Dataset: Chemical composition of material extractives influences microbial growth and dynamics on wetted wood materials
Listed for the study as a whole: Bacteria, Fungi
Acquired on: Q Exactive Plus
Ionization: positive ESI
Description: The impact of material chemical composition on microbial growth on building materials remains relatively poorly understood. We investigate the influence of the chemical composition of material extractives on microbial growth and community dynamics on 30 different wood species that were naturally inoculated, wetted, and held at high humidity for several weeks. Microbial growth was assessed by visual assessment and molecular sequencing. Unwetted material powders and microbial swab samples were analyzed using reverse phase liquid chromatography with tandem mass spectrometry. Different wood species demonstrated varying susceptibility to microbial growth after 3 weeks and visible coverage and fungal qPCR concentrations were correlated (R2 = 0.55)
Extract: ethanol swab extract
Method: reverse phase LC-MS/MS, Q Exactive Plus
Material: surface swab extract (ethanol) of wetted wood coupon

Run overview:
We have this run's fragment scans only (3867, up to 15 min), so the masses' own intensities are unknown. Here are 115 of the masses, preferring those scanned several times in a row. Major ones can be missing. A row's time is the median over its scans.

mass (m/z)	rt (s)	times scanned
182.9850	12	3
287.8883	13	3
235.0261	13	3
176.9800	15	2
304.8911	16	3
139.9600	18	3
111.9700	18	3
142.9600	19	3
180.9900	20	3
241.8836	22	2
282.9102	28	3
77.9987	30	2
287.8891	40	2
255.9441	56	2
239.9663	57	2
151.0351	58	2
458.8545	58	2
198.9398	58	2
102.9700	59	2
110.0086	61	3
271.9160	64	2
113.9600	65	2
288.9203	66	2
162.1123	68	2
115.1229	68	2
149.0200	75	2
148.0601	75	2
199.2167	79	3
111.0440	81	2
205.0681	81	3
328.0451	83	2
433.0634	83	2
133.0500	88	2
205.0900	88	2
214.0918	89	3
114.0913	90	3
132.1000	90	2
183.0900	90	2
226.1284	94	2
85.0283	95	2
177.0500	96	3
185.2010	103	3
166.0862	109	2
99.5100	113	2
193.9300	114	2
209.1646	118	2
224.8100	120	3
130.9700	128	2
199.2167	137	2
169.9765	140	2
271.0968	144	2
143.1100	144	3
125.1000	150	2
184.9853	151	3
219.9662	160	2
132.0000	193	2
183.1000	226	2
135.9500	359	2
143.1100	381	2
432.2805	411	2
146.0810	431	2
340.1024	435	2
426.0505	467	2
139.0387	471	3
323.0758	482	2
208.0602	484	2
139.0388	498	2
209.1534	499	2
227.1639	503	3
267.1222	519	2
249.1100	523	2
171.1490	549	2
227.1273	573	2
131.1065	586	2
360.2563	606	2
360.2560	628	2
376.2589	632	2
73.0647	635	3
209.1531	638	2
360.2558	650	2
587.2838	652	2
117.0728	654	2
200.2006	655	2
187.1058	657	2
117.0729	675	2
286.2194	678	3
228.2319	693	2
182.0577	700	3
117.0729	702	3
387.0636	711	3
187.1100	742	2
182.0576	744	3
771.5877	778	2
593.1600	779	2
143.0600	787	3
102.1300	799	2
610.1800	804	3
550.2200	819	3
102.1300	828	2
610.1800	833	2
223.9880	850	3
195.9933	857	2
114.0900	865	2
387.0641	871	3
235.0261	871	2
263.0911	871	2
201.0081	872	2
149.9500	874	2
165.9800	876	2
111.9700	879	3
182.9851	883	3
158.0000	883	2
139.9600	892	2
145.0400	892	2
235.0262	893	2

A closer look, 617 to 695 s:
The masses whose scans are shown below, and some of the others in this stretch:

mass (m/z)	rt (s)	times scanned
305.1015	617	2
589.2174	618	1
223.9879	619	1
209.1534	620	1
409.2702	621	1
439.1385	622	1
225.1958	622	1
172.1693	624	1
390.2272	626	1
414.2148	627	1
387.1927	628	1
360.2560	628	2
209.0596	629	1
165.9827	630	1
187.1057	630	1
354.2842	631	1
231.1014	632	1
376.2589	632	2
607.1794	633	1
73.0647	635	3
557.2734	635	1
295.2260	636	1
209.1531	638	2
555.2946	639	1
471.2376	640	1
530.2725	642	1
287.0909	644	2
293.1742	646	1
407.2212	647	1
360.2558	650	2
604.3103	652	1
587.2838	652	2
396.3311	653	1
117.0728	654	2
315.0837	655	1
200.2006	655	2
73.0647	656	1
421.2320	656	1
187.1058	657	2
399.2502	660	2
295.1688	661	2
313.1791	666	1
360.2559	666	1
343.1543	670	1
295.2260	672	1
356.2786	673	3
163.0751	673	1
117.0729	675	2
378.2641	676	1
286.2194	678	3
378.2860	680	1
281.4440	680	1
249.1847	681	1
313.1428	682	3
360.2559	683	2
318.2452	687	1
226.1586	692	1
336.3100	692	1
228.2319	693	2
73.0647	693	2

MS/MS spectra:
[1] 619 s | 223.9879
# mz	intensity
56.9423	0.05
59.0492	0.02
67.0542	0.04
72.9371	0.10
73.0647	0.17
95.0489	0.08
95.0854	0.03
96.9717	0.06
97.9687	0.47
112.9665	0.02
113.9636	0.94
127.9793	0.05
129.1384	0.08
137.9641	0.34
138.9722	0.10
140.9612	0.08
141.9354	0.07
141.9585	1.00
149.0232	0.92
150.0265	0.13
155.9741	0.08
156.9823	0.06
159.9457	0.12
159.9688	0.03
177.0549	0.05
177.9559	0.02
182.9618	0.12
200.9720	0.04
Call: Reads as inorganic or metal-containing ion. (p = 0.80)

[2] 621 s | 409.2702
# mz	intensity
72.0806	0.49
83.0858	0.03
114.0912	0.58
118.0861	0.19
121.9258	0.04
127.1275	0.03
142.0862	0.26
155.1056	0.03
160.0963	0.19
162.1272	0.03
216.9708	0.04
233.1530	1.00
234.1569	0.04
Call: Tentative: Berkedrimane A (C22H33NO5, [M+NH4]+), CC(=O)NC(C(=O)OC1CCC(C)(C)C2CC=C3C(=O)OCC3C12C)C(C)C, or a close isomer. The isomer Purpuride (CC(=O)NC(C(=O)OC1CCC(C)(C)C2CCC3=C(COC3=O)C12C)C(C)C) fits about as well.
Annotated peaks:
  233.1530 C15H21O2+
  160.0963 C7H14NO3+
  142.0862 C7H12NO2+
  118.0861 C5H12NO2+
  114.0912 C6H12NO+
  72.0806 C4H10N+

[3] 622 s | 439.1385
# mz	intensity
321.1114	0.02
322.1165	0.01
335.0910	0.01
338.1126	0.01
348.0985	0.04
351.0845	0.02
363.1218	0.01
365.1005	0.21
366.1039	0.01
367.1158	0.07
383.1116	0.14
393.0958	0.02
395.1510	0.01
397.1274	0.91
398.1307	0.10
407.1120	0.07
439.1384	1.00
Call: Level 2: Kotanin | C24H22O8 | [M+H]+ | COc1cc(C)c2c(OC)cc(=O)oc2c1-c1c(OC)cc(C)c2c(OC)cc(=O)oc12. Compound class: Phenylpropanoids and polyketides > Coumarins and derivatives.
Annotated peaks:
  439.1384 precursor
  407.1120 C23H19O7+ (loss of CH4O)
  397.1274 C22H21O7+ (loss of C2H2O)
  393.0958 C22H17O7+ (loss of C2H6O)
  383.1116 C21H19O7+ (loss of C3H4O)
  367.1158 C21H19O6+ (loss of C3H4O2)
  365.1005 C21H17O6+ (loss of C3H6O2)
  351.0845 C20H15O6+ (loss of C4H8O2)
  321.1114 C20H17O4+

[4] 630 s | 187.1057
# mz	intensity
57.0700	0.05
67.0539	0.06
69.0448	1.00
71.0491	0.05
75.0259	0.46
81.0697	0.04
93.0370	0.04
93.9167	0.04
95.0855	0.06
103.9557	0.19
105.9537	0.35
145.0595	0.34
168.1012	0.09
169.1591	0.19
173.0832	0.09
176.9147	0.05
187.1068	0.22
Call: Fragments with one fitting formula: 69.0448 C3H5N2+, 57.0700 C4H9+. No confident formula. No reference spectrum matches.

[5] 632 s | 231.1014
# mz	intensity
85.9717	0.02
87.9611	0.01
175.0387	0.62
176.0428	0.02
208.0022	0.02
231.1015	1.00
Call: No confident formula. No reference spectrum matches.

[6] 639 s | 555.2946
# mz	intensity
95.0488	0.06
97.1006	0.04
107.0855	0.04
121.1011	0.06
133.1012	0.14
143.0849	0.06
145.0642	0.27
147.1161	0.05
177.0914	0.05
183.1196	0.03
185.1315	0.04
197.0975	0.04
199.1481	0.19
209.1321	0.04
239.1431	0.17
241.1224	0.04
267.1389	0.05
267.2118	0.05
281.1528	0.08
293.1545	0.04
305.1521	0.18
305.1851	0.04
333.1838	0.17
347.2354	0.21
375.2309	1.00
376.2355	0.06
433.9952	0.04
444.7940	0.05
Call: No confident formula. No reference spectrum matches.

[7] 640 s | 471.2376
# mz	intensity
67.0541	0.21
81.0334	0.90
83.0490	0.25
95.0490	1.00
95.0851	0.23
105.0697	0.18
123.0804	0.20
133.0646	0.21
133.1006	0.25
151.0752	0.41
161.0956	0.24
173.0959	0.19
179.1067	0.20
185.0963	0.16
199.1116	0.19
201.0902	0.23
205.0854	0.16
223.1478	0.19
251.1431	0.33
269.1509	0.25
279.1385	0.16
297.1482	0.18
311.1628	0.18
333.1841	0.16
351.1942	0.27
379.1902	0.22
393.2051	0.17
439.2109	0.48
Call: Tentative: Methyl angolensate (C27H34O7, [M+H]+), C1(=O)CC23OC4CC(=O)C(C)(C)C(CC(=O)OC)C4(C)C(CCC2(C)C(c2ccoc2)O1)C3=C, or a close isomer. Class: Lipids and lipid-like molecules / Prenol lipids.
Annotated peaks:
  439.2109 C26H31O6+ (loss of CH4O)
  393.2051 C25H29O4+ (loss of C2H6O3)
  379.1902 C24H27O4+ (loss of C3H8O3)
  351.1942 C23H27O3+
  333.1841 C23H25O2+
  311.1628 C20H23O3+
  279.1385 C19H19O2+
  269.1509 C18H21O2+
  251.1431 C18H19O+
  223.1478 C17H19+
  201.0902 C13H13O2+
  199.1116 C14H15O+
  185.0963 C13H13O+
  173.0959 C12H13O+
  161.0956 C11H13O+
  151.0752 C9H11O2+
  133.1006 C10H13+
  133.0646 C9H9O+
  123.0804 C8H11O+
  105.0697 C8H9+
  95.0851 C7H11+
  95.0490 C6H7O+
  81.0334 C5H5O+

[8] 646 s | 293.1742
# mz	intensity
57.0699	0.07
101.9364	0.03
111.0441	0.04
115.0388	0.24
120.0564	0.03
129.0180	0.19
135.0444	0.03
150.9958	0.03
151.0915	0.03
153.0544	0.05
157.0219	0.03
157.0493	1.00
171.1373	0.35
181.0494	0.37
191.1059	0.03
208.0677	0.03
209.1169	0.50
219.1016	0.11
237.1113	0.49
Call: Fragments with one fitting formula: 57.0699 C4H9+. No confident formula. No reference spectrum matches.

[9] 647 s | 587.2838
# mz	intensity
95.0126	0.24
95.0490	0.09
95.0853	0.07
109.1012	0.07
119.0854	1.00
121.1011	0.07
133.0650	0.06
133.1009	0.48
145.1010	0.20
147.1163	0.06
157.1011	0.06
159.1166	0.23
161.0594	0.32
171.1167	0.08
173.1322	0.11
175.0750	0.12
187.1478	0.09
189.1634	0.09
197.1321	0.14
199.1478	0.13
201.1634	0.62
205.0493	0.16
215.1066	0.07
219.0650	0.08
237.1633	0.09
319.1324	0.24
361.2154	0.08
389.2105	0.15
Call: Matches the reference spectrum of Khivorin. Formula C32H42O10, ion [M+H]+, structure CC(=O)OC1CC(OC(C)=O)C2(C)C(CC(OC(C)=O)C3(C)C2CCC2(C)C(c4ccoc4)OC(=O)C4OC423)C1(C)C. Belongs to Lipids and lipid-like molecules / Prenol lipids.
Annotated peaks:
  389.2105 C26H29O3+
  361.2154 C25H29O2+
  319.1324 C21H19O3+
  237.1633 C18H21+
  219.0650 C12H11O4+
  205.0493 C11H9O4+
  201.1634 C15H21+
  199.1478 C15H19+
  197.1321 C15H17+
  189.1634 C14H21+
  187.1478 C14H19+
  175.0750 C11H11O2+
  173.1322 C13H17+
  171.1167 C13H15+
  161.0594 C10H9O2+
  159.1166 C12H15+
  157.1011 C12H13+
  147.1163 C11H15+
  145.1010 C11H13+
  133.1009 C10H13+
  133.0650 C9H9O+
  121.1011 C9H13+
  119.0854 C9H11+
  109.1012 C8H13+
  95.0853 C7H11+
  95.0490 C6H7O+
  95.0126 C5H3O2+

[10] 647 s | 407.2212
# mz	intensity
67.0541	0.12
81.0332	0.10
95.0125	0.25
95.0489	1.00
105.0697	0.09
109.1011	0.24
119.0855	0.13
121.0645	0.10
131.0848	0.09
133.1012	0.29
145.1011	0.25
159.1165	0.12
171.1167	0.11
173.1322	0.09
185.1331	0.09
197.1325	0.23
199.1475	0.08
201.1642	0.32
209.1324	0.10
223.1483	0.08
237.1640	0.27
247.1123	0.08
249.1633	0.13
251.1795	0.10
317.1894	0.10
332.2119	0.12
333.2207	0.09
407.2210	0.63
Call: No confident formula. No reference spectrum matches.

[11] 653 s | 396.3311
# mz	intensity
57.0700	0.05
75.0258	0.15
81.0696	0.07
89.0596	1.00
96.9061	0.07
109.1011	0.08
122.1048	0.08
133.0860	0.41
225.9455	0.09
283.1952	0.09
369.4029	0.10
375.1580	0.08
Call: Fragments with one fitting formula: 89.0596 C4H9O2+, 57.0700 C4H9+. Possible markers: 89.0596 (polyethylene glycol unit). No confident formula. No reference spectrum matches.

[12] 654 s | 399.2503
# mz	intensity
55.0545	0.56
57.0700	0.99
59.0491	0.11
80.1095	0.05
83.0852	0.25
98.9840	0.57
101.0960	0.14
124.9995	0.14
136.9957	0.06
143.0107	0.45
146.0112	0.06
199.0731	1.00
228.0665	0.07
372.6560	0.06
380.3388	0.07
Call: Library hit: Tri(butoxyethyl)phosphate; C18H39O7P; [M+H]+; CCCCOCCOP(=O)(OCCOCCCC)OCCOCCCC. Isomers are not excluded.
Annotated peaks:
  143.0107 C2H8O5P+
  124.9995 C2H6O4P+
  101.0960 C6H13O+
  98.9840 H4O4P+
  83.0852 C6H11+
  59.0491 C3H7O+
  57.0700 C4H9+
  55.0545 C4H7+

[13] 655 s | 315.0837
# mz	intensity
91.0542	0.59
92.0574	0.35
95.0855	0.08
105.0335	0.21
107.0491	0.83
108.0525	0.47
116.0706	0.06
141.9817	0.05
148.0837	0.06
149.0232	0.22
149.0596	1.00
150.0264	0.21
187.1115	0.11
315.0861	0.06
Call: Fragments with one fitting formula: 116.0706 C5H10NO2+. No confident formula. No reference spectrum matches.

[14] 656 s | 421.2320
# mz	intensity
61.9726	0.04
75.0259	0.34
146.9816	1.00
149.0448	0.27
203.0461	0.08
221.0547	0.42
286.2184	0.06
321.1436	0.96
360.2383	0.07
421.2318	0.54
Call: Appears at about the same time as scan 12, and the two masses fit one molecule, C18H39O7P, as [M+H]+ there and [M+Na]+ here. Without that clue: No confident formula. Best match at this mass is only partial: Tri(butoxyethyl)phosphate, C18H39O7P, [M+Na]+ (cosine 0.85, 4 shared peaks).

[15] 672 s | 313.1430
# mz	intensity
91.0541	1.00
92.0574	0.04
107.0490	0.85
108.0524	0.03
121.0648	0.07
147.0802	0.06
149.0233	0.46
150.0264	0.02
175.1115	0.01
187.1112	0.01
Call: No confident formula. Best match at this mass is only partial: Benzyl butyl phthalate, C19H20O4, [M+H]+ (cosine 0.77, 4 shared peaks).

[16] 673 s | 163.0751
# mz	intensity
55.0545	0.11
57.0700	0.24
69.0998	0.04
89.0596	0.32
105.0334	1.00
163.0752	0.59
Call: Fragments with one fitting formula: 57.0700 C4H9+, 55.0545 C4H7+. No confident formula. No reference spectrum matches.

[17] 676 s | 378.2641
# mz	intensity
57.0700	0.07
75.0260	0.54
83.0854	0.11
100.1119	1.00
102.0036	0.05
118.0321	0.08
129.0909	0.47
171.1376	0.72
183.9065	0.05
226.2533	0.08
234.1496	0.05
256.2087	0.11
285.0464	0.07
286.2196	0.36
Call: Fragments with one fitting formula: 100.1119 C6H14N+, 83.0854 C6H11+, 57.0700 C4H9+. No confident formula. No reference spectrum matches.

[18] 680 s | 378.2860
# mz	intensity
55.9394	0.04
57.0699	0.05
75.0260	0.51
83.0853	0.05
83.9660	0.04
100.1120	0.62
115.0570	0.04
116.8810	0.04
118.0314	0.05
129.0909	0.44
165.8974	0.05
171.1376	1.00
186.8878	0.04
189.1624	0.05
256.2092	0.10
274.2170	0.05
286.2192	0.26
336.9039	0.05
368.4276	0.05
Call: Fragments with one fitting formula: 100.1120 C6H14N+, 83.0853 C6H11+, 57.0699 C4H9+. No confident formula. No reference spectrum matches.

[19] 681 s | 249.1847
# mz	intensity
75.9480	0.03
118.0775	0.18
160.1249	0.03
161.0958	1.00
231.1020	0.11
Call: No confident formula. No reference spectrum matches.

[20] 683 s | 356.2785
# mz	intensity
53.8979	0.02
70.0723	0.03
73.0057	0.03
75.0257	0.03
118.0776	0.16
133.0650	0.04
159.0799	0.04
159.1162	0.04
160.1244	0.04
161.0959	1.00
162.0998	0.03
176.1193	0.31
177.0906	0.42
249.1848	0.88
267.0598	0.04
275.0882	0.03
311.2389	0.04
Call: No confident formula. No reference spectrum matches.

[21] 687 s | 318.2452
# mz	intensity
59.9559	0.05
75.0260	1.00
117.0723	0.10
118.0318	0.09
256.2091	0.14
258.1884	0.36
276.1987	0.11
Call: No confident formula. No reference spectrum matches.

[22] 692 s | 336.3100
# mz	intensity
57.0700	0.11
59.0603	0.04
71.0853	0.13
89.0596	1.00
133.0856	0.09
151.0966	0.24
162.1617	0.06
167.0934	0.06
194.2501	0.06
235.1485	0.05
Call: Fragments with one fitting formula: 89.0596 C4H9O2+, 71.0853 C5H11+, 57.0700 C4H9+. Possible markers: 89.0596 (polyethylene glycol unit). No confident formula. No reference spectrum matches.

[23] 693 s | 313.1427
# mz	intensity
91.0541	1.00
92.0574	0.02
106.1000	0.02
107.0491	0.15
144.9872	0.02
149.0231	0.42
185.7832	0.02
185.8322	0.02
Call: No confident formula. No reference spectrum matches.

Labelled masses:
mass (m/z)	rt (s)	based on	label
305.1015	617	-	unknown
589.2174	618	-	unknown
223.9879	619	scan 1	probably an inorganic or metal-containing ion
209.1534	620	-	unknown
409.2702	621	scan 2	tentatively Berkedrimane A or an isomer, C22H33NO5 [M+NH4]+
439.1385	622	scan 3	putatively Kotanin, C24H22O8 [M+H]+
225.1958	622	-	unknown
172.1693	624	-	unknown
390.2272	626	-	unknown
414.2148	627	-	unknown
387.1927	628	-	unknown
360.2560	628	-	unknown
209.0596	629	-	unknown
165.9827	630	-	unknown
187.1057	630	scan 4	unknown
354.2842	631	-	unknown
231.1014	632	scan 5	unknown
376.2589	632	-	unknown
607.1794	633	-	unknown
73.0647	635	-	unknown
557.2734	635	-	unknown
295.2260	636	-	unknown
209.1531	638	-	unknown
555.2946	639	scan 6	unknown
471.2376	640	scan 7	tentatively Methyl angolensate or an isomer, C27H34O7 [M+H]+
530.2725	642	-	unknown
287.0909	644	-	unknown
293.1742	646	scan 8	unknown
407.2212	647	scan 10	unknown
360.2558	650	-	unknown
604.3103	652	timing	probably [M+NH4]+ of the molecule that gives 587.2838 (putatively Khivorin)
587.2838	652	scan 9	putatively Khivorin, C32H42O10 [M+H]+
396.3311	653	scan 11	unknown
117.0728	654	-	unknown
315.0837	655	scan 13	unknown
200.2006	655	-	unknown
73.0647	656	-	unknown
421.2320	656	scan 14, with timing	probably [M+Na]+ of the molecule that gives 399.2502 (putatively Tri(butoxyethyl)phosphate), usually a lab contaminant
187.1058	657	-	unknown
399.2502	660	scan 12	putatively Tri(butoxyethyl)phosphate, C18H39O7P [M+H]+, usually a lab contaminant
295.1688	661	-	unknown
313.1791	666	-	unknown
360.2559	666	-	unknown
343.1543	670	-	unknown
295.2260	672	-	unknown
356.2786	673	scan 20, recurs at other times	unknown (perhaps background, or a peak's tail)
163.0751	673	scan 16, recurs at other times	unknown (perhaps background, or a peak's tail)
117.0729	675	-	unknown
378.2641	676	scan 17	unknown
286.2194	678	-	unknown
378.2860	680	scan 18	unknown
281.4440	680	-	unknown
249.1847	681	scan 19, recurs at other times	unknown (perhaps background, or a peak's tail)
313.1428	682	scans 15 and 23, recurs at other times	unknown (perhaps background, or a peak's tail)
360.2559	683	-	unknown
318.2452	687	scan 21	unknown
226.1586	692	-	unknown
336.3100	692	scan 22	unknown
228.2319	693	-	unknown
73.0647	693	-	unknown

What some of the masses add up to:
- At 652 s, 2 masses probably come from one molecule, putatively Khivorin (C32H42O10): 587.2838 [M+H]+ and 604.3103 [M+NH4]+.
- At 660 s, 2 masses probably come from one molecule, putatively Tri(butoxyethyl)phosphate (C18H39O7P), usually a lab contaminant: 399.2502 [M+H]+ and 421.2320 [M+Na]+.